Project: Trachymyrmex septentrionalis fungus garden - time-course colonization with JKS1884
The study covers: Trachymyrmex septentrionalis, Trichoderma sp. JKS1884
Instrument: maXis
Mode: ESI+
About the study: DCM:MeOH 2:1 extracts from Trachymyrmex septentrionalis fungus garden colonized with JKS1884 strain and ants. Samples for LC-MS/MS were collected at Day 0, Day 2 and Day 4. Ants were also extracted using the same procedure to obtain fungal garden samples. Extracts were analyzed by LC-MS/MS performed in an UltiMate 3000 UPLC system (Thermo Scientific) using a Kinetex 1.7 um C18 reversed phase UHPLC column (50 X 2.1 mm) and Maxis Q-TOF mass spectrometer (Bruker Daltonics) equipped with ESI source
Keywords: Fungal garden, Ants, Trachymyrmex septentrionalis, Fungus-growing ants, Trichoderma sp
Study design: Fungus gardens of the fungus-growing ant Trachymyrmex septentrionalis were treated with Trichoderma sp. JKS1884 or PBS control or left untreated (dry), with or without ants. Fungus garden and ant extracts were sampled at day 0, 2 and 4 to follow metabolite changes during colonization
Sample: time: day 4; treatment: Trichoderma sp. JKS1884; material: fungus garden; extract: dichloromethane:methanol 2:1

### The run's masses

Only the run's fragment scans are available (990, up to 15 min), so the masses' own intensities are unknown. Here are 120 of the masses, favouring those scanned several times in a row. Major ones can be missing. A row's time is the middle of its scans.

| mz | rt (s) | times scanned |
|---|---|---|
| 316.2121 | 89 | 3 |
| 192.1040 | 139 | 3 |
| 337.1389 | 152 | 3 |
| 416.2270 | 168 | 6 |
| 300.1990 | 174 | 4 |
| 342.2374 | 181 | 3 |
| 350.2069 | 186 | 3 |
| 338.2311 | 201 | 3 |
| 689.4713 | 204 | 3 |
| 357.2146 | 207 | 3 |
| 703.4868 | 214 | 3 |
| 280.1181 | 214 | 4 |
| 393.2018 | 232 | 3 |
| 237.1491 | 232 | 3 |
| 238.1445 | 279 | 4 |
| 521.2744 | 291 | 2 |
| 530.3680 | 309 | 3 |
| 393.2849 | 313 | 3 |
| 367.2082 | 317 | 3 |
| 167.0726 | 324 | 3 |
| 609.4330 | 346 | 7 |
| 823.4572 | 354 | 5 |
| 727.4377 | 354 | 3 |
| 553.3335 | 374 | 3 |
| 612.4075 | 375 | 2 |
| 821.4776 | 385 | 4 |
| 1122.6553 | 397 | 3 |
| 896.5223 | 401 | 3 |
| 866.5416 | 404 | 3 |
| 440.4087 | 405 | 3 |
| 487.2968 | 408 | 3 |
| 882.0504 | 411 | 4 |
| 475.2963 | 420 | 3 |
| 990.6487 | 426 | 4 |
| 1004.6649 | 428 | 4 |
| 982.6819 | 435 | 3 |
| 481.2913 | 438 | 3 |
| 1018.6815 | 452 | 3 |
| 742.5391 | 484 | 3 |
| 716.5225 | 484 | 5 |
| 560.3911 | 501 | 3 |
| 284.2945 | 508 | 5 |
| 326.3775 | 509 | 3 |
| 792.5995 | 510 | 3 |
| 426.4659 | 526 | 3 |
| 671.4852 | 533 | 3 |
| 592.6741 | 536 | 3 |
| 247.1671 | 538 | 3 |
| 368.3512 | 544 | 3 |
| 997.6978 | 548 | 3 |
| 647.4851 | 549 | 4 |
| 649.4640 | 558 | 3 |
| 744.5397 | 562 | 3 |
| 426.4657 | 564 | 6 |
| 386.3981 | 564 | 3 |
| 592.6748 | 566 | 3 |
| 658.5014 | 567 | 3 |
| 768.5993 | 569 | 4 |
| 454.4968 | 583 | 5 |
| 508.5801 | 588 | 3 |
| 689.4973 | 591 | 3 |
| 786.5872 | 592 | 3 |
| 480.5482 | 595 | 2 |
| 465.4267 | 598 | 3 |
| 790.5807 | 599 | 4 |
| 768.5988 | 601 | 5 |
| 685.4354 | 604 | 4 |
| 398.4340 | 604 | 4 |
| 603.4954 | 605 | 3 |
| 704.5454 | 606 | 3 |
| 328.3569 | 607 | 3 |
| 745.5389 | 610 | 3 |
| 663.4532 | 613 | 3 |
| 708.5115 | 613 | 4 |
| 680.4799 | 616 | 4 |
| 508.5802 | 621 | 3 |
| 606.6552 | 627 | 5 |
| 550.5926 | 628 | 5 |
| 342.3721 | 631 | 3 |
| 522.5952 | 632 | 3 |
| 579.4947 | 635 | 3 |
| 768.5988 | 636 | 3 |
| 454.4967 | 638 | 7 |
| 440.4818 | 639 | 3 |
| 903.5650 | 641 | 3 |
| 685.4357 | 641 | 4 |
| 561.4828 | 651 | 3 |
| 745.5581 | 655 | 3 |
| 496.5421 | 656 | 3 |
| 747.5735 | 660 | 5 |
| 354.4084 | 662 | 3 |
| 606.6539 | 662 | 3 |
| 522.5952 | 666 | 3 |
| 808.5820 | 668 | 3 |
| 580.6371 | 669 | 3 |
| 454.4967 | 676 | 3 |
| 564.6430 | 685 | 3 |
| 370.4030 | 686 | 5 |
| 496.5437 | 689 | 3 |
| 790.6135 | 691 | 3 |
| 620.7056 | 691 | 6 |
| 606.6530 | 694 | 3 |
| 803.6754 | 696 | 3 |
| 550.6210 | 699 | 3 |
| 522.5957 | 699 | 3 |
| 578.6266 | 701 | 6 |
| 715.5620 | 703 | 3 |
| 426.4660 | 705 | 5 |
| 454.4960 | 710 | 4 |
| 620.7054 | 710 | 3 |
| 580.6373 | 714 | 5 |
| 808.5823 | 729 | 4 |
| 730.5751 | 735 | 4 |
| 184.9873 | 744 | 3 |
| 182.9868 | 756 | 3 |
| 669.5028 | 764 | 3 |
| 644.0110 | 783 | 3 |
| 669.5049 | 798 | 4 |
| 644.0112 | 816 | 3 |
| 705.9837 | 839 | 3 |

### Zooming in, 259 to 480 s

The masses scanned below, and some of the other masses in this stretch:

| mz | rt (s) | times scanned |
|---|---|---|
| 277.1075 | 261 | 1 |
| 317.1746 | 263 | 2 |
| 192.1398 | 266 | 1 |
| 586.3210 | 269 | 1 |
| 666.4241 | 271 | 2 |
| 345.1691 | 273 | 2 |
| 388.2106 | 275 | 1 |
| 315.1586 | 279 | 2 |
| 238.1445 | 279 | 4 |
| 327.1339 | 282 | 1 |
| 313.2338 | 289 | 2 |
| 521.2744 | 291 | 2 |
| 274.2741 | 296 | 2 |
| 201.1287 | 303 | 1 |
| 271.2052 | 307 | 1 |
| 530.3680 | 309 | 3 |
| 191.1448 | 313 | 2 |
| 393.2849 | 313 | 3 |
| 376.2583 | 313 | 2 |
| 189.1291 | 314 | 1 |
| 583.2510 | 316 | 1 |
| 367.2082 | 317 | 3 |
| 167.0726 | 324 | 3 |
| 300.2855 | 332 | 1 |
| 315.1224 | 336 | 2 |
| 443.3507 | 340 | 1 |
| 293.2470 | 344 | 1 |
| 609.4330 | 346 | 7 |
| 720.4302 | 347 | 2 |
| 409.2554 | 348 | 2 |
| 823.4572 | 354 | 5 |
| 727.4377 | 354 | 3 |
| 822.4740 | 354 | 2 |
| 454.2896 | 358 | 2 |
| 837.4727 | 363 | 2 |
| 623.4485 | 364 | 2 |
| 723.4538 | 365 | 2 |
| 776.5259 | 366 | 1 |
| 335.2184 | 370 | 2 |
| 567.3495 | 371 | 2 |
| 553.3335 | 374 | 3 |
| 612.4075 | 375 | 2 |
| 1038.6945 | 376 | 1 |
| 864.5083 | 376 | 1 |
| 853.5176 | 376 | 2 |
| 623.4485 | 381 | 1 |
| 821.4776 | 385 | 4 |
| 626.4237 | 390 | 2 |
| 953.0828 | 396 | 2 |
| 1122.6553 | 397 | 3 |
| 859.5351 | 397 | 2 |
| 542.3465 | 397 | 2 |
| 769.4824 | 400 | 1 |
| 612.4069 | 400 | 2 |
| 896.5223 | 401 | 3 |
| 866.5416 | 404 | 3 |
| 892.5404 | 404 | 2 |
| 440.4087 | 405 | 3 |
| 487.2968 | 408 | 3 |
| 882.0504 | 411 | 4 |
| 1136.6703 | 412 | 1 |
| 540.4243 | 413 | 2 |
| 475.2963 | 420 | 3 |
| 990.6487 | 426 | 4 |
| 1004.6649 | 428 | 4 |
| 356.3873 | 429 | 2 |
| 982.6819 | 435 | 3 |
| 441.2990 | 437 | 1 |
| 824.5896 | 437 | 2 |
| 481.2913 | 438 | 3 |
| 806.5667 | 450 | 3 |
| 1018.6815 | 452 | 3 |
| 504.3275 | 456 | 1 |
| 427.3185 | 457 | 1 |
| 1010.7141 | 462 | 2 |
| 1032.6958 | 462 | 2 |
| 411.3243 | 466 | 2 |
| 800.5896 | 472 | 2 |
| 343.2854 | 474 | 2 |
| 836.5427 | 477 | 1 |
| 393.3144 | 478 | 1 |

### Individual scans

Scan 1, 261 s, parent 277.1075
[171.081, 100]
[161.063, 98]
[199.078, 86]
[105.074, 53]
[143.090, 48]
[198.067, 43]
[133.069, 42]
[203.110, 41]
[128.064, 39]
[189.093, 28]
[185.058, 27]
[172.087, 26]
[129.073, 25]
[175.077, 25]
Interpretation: Ion C15H17O5+, likely [M+H]+ of C15H16O5; structure open. Some main peaks are unassigned, so the spectrum may be mixed.

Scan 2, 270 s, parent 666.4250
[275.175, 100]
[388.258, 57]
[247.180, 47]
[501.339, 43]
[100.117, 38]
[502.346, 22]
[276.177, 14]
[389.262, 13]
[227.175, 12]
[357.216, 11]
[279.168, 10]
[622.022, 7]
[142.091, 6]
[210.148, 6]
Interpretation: Ion C37H56N5O6+, likely [M+H]+ of C37H55N5O6; structure open. Confidence 0.81.
Assigned peaks:
- 502.346: C32H44N3O2+
- 501.339: C34H45O3+
- 388.258: C17H34N5O5+
- 357.216: C16H29N4O5+
- 279.168: C10H23N4O5+

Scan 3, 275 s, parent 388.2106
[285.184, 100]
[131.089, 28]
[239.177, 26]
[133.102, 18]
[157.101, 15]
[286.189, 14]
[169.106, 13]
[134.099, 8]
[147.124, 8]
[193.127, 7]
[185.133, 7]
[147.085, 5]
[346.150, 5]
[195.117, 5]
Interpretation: Ion formula C22H30NO5+; adduct and structure open.

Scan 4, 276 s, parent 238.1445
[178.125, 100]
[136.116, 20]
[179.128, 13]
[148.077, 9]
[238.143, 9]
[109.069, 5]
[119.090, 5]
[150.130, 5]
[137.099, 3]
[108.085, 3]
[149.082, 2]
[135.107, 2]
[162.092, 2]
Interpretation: Ion C13H20NO3+, likely [M+H]+ of C13H19NO3; structure open. A better scan would help confirm this. Confidence 0.82.
Assigned peaks:
- 238.143: C13H20NO3+ precursor
- 178.125: C11H16NO+ (loss of C2H4O2)
- 148.077: C9H10NO+ (loss of C4H10O2)

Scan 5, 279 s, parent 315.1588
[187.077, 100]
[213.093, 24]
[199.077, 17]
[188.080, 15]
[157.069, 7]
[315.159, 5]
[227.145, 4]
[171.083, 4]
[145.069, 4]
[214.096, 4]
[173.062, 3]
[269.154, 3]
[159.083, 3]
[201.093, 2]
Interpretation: [M+H]+ of C19H22O4; best candidate, uncertain: CC(=O)c1ccc2c(c1)C(=O)CC1C(C)(C(=O)O)CCCC21C. Confidence 0.60.
Assigned peaks:
- 315.159: C19H23O4+ precursor
- 227.145: C16H19O+ (loss of C3H4O3)
- 213.093: C14H13O2+
- 199.077: C13H11O2+
- 187.077: C12H11O2+
Ranked candidates for C19H22O4 [M+H]+:
- 0.60 CC(=O)c1ccc2c(c1)C(=O)CC1C(C)(C(=O)O)CCCC21C
- 0.40 something else

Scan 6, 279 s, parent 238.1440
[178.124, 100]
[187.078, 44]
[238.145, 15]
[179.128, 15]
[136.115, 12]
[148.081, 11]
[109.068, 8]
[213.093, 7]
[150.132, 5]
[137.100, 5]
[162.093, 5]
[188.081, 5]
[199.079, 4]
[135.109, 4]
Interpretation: Ion C13H20NO3+, likely [M+H]+ of C13H19NO3; structure open. A better scan would help confirm this. Confidence 0.83.
Assigned peaks:
- 238.145: C13H20NO3+ precursor
- 178.124: C11H16NO+ (loss of C2H4O2)
- 162.093: C10H12NO+ (loss of C3H8O2)

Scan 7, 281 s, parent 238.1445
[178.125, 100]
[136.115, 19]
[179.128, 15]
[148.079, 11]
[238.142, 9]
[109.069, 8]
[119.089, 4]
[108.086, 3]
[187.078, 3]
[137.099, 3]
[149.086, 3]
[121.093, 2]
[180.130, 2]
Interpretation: Ion C13H20NO3+, likely [M+H]+ of C13H19NO3; structure open. A better scan would help confirm this. Confidence 0.80.
Assigned peaks:
- 238.142: C13H20NO3+ precursor
- 178.125: C11H16NO+ (loss of C2H4O2)

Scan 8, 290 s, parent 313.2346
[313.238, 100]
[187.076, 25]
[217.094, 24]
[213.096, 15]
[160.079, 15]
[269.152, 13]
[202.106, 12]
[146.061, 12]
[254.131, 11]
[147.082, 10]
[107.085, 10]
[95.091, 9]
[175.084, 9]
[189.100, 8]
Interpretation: Tentative composition C18H33O4+. The call may need more than this one scan. Some main peaks are unassigned, so the spectrum may be mixed.

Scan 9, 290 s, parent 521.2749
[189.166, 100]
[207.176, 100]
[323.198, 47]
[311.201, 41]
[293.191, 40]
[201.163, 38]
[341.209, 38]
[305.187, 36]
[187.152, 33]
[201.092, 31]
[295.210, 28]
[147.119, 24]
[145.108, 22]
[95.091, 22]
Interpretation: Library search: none. No confident formula.

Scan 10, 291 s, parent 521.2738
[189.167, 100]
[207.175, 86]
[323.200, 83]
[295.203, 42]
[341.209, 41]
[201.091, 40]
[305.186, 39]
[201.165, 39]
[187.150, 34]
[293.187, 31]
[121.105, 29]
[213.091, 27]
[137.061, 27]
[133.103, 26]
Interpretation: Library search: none. No confident formula.

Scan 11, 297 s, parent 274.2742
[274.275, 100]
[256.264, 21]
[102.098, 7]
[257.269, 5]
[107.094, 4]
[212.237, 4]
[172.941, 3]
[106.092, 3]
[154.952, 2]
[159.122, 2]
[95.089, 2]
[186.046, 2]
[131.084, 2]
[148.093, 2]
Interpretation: Tentative composition C16H36NO2+.

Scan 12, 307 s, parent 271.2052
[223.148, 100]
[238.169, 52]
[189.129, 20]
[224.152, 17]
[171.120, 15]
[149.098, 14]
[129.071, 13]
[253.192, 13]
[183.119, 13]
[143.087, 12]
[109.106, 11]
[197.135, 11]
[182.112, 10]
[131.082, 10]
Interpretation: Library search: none. No confident formula. Fragments with one fitting formula: 149.098 C10H13O+, 143.087 C11H11+, 129.071 C10H9+.

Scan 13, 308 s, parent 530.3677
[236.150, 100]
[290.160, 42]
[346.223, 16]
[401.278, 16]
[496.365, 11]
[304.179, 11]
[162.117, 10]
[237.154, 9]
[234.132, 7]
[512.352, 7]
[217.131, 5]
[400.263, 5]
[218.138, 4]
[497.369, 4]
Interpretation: Tentative composition C28H52NO8+. Confidence 0.51.
Assigned peaks:
- 346.223: C17H32NO6+
- 304.179: C14H26NO6+
- 290.160: C13H24NO6+
- 236.150: C10H22NO5+

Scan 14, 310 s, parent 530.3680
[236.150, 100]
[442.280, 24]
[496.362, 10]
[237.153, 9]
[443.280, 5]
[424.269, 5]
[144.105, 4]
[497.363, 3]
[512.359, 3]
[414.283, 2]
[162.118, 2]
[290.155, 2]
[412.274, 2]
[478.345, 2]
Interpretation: Tentative composition C28H52NO8+. Confidence 0.51.
Assigned peaks:
- 442.280: C23H40NO7+ (loss of C5H12O)
- 236.150: C10H22NO5+

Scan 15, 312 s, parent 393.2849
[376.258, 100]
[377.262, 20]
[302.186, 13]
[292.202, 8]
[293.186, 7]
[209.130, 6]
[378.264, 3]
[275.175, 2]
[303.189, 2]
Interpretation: Tentative composition C21H37N4O3+. Another ion of the same compound would help confirm this.

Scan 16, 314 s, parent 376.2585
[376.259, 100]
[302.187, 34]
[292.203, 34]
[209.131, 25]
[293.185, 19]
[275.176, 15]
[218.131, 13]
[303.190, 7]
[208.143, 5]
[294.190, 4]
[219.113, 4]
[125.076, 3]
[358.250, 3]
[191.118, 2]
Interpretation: Likely CC(C)(C)C(=O)Nc1cc(NC(=O)C(C)(C)C)cc(NC(=O)C(C)(C)C)c1 (C21H33N3O3, [M+H]+). Confidence 0.70. Likely class: Benzene and substituted derivatives.
Assigned peaks:
- 376.259: C21H34N3O3+ precursor
- 358.250: C21H32N3O2+ (loss of H2O)
- 302.187: C17H24N3O2+ (loss of C4H10O)
- 292.203: C16H26N3O2+ (loss of C5H8O)
- 275.176: C16H23N2O2+
- 219.113: C12H15N2O2+
- 218.131: C12H16N3O+
- 209.131: C11H17N2O2+
- 191.118: C11H15N2O+
Ranked candidates for C21H33N3O3 [M+H]+:
- 0.70 CC(C)(C)C(=O)Nc1cc(NC(=O)C(C)(C)C)cc(NC(=O)C(C)(C)C)c1
- 0.30 something else

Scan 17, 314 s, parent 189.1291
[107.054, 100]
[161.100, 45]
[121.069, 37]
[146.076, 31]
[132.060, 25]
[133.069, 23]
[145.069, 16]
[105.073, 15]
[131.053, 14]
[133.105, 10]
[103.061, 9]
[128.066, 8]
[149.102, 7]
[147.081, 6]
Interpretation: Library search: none. Ranked ion formulas (unconfirmed): C10H21OS+ 0.37. Losses from the precursor: C2H4 to 161.100.

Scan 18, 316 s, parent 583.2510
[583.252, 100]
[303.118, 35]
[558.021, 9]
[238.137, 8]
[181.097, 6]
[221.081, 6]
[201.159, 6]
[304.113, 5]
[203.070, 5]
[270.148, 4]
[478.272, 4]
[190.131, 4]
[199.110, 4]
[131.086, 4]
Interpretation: Ion formula C30H40NaO10+; adduct and structure open. A better scan would help confirm this. Confidence 0.96.
Assigned peaks:
- 583.252: C30H40NaO10+ precursor
- 478.272: C28H39NaO5+•
- 303.118: C24H15+
- 270.148: C14H22O5+•
- 238.137: C17H18O+•
- 203.070: C10H12NaO3+
- 199.110: C12H16NaO+
- 131.086: C10H11+

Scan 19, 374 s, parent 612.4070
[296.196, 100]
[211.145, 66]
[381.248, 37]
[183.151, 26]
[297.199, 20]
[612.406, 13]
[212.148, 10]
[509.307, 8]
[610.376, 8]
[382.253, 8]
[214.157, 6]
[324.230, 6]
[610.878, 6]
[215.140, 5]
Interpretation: Ion formula C29H54N7O7+; adduct and structure open. Confidence 0.90.
Assigned peaks:
- 612.406: C29H54N7O7+ precursor
- 509.307: C24H41N6O6+
- 381.248: C14H33N6O6+
- 324.230: C17H30N3O3+
- 215.140: C10H19N2O3+
- 214.157: C10H20N3O2+
- 211.145: C11H19N2O2+
- 183.151: C10H19N2O+

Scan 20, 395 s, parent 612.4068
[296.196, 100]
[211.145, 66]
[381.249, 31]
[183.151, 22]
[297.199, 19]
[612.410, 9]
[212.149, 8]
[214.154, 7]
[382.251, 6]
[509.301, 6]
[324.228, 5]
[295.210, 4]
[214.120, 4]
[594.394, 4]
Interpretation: Ion formula C29H54N7O7+; adduct and structure open. Confidence 0.90.
Assigned peaks:
- 612.410: C29H54N7O7+ precursor
- 509.301: C25H41N4O7+
- 381.249: C14H33N6O6+
- 295.210: C10H27N6O4+
- 214.120: C9H16N3O3+
- 211.145: C11H19N2O2+
- 183.151: C10H19N2O+

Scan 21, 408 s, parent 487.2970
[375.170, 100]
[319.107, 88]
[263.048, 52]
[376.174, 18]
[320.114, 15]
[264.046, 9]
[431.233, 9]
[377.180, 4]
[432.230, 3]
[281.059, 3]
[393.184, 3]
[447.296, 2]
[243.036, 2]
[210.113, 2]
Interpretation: Tentative composition C29H44O4P+. A better scan would help confirm this.

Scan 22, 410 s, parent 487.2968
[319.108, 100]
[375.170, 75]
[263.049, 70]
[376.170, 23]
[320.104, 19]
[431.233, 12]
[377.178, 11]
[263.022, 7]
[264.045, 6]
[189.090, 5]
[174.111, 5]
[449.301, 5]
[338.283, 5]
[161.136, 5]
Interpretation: Tentative composition C29H44O4P+. A better scan would help confirm this.

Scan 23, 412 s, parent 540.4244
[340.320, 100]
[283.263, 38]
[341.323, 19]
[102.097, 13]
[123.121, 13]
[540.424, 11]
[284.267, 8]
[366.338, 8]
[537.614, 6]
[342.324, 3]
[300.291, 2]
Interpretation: Tentative composition C31H58NO6+. A better scan would help confirm this.

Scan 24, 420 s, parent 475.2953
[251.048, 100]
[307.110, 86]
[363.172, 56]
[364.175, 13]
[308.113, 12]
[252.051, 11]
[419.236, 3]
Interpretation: Ion C28H44O4P+, likely [M+H]+ of C28H43O4P; structure open. Confidence 0.90.
Assigned peaks:
- 363.172: C20H28O4P+
- 307.110: C16H20O4P+
- 251.048: C12H12O4P+

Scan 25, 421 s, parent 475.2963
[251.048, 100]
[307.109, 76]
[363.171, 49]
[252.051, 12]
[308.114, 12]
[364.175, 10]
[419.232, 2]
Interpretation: Ion formula C28H44O4P+; adduct and structure open. A better scan would help confirm this.

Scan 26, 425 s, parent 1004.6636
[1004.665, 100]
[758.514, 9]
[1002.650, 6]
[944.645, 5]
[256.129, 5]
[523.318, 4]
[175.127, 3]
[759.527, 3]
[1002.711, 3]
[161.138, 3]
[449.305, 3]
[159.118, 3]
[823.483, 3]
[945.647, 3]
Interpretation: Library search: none. No confident formula. Fragments with one fitting formula: 159.118 C12H15+.

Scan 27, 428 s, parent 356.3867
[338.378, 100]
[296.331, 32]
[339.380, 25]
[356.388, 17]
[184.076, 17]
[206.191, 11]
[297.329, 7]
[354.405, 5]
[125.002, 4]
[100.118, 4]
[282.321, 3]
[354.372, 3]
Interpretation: Ion C23H50NO+, likely [M+H]+ of C23H49NO; structure open. Confidence 0.92.
Assigned peaks:
- 356.388: C23H50NO+ precursor
- 338.378: C23H48N+ (loss of H2O)
- 296.331: C20H42N+ (loss of C3H8O)

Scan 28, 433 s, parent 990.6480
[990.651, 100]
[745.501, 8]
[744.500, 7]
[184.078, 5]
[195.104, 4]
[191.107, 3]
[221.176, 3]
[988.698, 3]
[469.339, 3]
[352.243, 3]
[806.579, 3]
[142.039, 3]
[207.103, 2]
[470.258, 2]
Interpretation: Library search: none. No confident formula.

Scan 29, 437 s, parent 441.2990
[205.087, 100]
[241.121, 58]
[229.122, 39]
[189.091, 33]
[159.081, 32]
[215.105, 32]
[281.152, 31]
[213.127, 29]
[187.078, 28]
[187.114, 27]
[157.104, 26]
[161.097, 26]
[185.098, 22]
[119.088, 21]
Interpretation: Ion formula C28H41O4+; adduct and structure open. Confidence 0.96.
Assigned peaks:
- 229.122: C15H17O2+
- 213.127: C15H17O+
- 205.087: C12H13O3+
- 189.091: C12H13O2+
- 187.114: C13H15O+
- 187.078: C12H11O2+
- 185.098: C13H13O+
- 161.097: C11H13O+
- 159.081: C11H11O+

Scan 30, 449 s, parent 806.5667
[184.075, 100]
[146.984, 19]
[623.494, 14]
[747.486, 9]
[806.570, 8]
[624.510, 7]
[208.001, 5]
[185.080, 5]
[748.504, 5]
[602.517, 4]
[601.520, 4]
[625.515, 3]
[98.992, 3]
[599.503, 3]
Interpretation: Ion C46H81NO8P+, likely [M+H]+ of C46H80NO8P; structure open. Confidence 0.88. Likely class: Glycerophospholipids.
Assigned peaks:
- 806.570: C46H81NO8P+ precursor
- 208.001: C5H7NO6P+
- 184.075: C5H15NO4P+
- 146.984: C4H4O4P+

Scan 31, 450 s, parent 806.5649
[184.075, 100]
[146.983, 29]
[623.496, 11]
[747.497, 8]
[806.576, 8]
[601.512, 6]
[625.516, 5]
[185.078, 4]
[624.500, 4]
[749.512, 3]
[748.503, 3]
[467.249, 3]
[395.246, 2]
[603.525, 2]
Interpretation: Ion C46H81NO8P+, likely [M+H]+ of C46H80NO8P; structure open. Confidence 0.91. Likely class: Glycerophospholipids.
Assigned peaks:
- 806.576: C46H81NO8P+ precursor
- 747.497: C43H72O8P+ (loss of C3H9N)
- 184.075: C5H15NO4P+

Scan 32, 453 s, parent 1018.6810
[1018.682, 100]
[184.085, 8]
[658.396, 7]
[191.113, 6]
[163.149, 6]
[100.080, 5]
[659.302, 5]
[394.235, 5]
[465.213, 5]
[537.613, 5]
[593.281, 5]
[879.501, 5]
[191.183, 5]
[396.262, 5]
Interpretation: Tentatively Surfactin C, CC(C)CCCCCCCCCC1CC(O)=NC(CCC(=O)O)C(O)=NC(CC(C)C)C(O)=NC(CC(C)C)C(O)=NC(C(C)C)C(O)=NC(CC(=O)O)C(O)=NC(CC(C)C)C(O)=NC(CC(C)C)C(=O)O1 or a related isomer (C53H93N7O13, [M+H-H2O]+). Confidence 0.56.
Assigned peaks:
- 1018.682: C53H92N7O12+ precursor
- 184.085: C6H10N5O2+
- 163.149: C12H19+
Ranked candidates for C53H93N7O13 [M+H-H2O]+:
- 0.26 Surfactin C, CC(C)CCCCCCCCCC1CC(O)=NC(CCC(=O)O)C(O)=NC(CC(C)C)C(O)=NC(CC(C)C)C(O)=NC(C(C)C)C(O)=NC(CC(=O)O)C(O)=NC(CC(C)C)C(O)=NC(CC(C)C)C(=O)O1
- 0.74 something else

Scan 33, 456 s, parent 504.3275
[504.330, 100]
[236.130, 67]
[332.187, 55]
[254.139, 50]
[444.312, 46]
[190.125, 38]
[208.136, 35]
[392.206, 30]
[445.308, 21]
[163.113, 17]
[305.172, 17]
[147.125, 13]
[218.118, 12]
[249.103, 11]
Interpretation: Tentative composition C27H47NNaO6+. Confidence 0.61.
Assigned peaks:
- 504.330: C27H47NNaO6+ precursor
- 392.206: C19H31NNaO6+
- 332.187: C17H27NNaO4+
- 305.172: C16H26NaO4+
- 236.130: C13H18NO3+
- 218.118: C13H16NO2+
- 163.113: C11H15O+

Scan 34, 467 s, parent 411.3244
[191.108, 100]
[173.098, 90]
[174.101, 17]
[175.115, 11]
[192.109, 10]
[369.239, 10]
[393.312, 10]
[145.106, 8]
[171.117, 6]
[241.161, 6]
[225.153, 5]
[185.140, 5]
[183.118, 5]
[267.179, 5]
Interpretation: Ion formula C28H43O2+; adduct and structure open. A better scan would help confirm this. Some main peaks are unassigned, so the spectrum may be mixed.

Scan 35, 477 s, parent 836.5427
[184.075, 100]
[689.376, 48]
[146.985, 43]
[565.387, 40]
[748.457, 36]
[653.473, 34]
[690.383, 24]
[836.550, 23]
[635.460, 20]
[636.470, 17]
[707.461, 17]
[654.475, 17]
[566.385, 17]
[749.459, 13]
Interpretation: Probably PC 38:7;O2, C46H78NO10P, as [M+H]+. Confidence 0.75.
Assigned peaks:
- 836.550: C46H79NO10P+ precursor
- 748.457: C41H67NO9P+ (loss of C5H12O)
- 653.473: C41H66O4P+
- 565.387: C29H58O8P+
- 184.075: C5H15NO4P+
- 146.985: C4H4O4P+

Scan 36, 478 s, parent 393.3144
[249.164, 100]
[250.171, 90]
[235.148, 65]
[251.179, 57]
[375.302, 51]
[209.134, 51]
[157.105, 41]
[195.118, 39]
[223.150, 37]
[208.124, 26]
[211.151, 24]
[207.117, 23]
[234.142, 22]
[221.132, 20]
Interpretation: Tentative composition C28H41O+. Confidence 0.86.
Assigned peaks:
- 251.179: C19H23+
- 250.171: C19H22+•
- 249.164: C19H21+
- 235.148: C18H19+
- 234.142: C18H18+•
- 223.150: C17H19+
- 209.134: C16H17+
- 207.117: C16H15+
- 195.118: C15H15+

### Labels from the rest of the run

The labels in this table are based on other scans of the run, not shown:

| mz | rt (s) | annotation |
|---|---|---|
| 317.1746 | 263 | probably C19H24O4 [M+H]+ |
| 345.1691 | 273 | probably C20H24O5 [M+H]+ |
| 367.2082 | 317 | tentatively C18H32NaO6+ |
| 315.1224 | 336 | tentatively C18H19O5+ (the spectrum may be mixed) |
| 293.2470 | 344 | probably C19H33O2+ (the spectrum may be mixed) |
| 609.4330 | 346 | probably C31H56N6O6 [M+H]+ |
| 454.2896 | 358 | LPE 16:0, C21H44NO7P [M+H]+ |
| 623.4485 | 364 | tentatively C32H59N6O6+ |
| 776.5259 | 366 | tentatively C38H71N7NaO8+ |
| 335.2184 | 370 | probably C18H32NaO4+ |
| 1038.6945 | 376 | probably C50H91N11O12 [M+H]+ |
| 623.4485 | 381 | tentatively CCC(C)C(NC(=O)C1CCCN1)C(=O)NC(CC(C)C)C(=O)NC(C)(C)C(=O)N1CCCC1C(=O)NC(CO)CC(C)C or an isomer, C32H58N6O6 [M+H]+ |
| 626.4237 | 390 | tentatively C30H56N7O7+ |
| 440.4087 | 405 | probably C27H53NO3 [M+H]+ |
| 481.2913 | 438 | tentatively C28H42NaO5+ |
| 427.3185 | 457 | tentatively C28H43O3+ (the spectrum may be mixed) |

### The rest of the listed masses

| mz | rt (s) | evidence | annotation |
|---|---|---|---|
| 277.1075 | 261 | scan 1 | probably C15H16O5 [M+H]+ (the spectrum may be mixed) |
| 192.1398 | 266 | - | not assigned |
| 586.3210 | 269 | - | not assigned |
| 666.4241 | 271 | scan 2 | probably C37H55N5O6 [M+H]+ |
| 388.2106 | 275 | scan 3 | probably C22H30NO5+ |
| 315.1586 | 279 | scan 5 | tentatively CC(=O)c1ccc2c(c1)C(=O)CC1C(C)(C(=O)O)CCCC21C, C19H22O4 [M+H]+ |
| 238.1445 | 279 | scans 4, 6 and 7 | probably C13H19NO3 [M+H]+ |
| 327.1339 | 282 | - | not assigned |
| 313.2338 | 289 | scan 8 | tentatively C18H33O4+ (the spectrum may be mixed) |
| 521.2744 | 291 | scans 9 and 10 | not assigned |
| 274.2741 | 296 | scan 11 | tentatively C16H36NO2+ |
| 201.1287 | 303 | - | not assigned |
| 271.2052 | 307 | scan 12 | not assigned |
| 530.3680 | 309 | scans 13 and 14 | tentatively C28H52NO8+ |
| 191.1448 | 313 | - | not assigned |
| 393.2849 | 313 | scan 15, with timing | probably [M+NH4]+ of the molecule that gives 376.2583 (C21H33N3O3), usually a lab contaminant |
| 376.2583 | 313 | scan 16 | likely CC(C)(C)C(=O)Nc1cc(NC(=O)C(C)(C)C)cc(NC(=O)C(C)(C)C)c1, C21H33N3O3 [M+H]+, usually a lab contaminant |
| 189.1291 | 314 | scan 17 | not assigned |
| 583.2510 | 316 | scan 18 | probably C30H40NaO10+ |
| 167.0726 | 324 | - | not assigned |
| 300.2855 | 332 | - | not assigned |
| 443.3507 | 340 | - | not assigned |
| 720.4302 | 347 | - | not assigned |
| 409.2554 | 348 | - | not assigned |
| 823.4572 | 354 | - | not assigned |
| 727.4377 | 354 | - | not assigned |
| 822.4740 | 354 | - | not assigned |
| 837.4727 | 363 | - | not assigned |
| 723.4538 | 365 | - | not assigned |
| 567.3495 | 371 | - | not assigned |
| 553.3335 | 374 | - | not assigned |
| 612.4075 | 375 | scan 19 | C29H54N7O7+ |
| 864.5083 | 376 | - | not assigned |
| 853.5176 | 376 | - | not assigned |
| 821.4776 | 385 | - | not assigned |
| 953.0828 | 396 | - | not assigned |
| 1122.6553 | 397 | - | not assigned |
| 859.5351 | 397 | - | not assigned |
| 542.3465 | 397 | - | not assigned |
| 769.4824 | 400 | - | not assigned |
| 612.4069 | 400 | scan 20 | C29H54N7O7+ |
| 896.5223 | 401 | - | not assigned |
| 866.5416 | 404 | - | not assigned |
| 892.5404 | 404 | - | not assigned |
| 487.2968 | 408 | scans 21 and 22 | tentatively C29H44O4P+ |
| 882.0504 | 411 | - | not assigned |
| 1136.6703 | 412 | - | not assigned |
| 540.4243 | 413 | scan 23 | tentatively C31H58NO6+ |
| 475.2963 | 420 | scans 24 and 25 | probably C28H43O4P [M+H]+ |
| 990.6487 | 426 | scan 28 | not assigned |
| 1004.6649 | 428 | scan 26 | not assigned |
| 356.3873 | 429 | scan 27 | probably C23H49NO [M+H]+ |
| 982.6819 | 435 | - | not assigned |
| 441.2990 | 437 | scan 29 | C28H41O4+ |
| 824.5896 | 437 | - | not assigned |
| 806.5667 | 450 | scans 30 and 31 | probably C46H80NO8P [M+H]+ |
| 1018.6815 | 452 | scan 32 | tentatively Surfactin C or an isomer, C53H93N7O13 [M+H-H2O]+ |
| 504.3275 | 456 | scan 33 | tentatively C27H47NNaO6+ |
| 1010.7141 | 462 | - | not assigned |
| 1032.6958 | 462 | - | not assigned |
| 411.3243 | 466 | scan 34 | probably C28H43O2+ (the spectrum may be mixed) |
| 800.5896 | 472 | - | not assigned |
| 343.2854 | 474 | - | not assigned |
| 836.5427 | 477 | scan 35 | likely PC 38:7;O2, C46H78NO10P [M+H]+ |
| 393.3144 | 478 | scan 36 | tentatively C28H41O+ |

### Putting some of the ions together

- At 313 s, 2 masses probably come from one molecule, likely CC(C)(C)C(=O)Nc1cc(NC(=O)C(C)(C)C)cc(NC(=O)C(C)(C)C)c1 (C21H33N3O3), usually a lab contaminant: 376.2583 [M+H]+ and 393.2849 [M+NH4]+.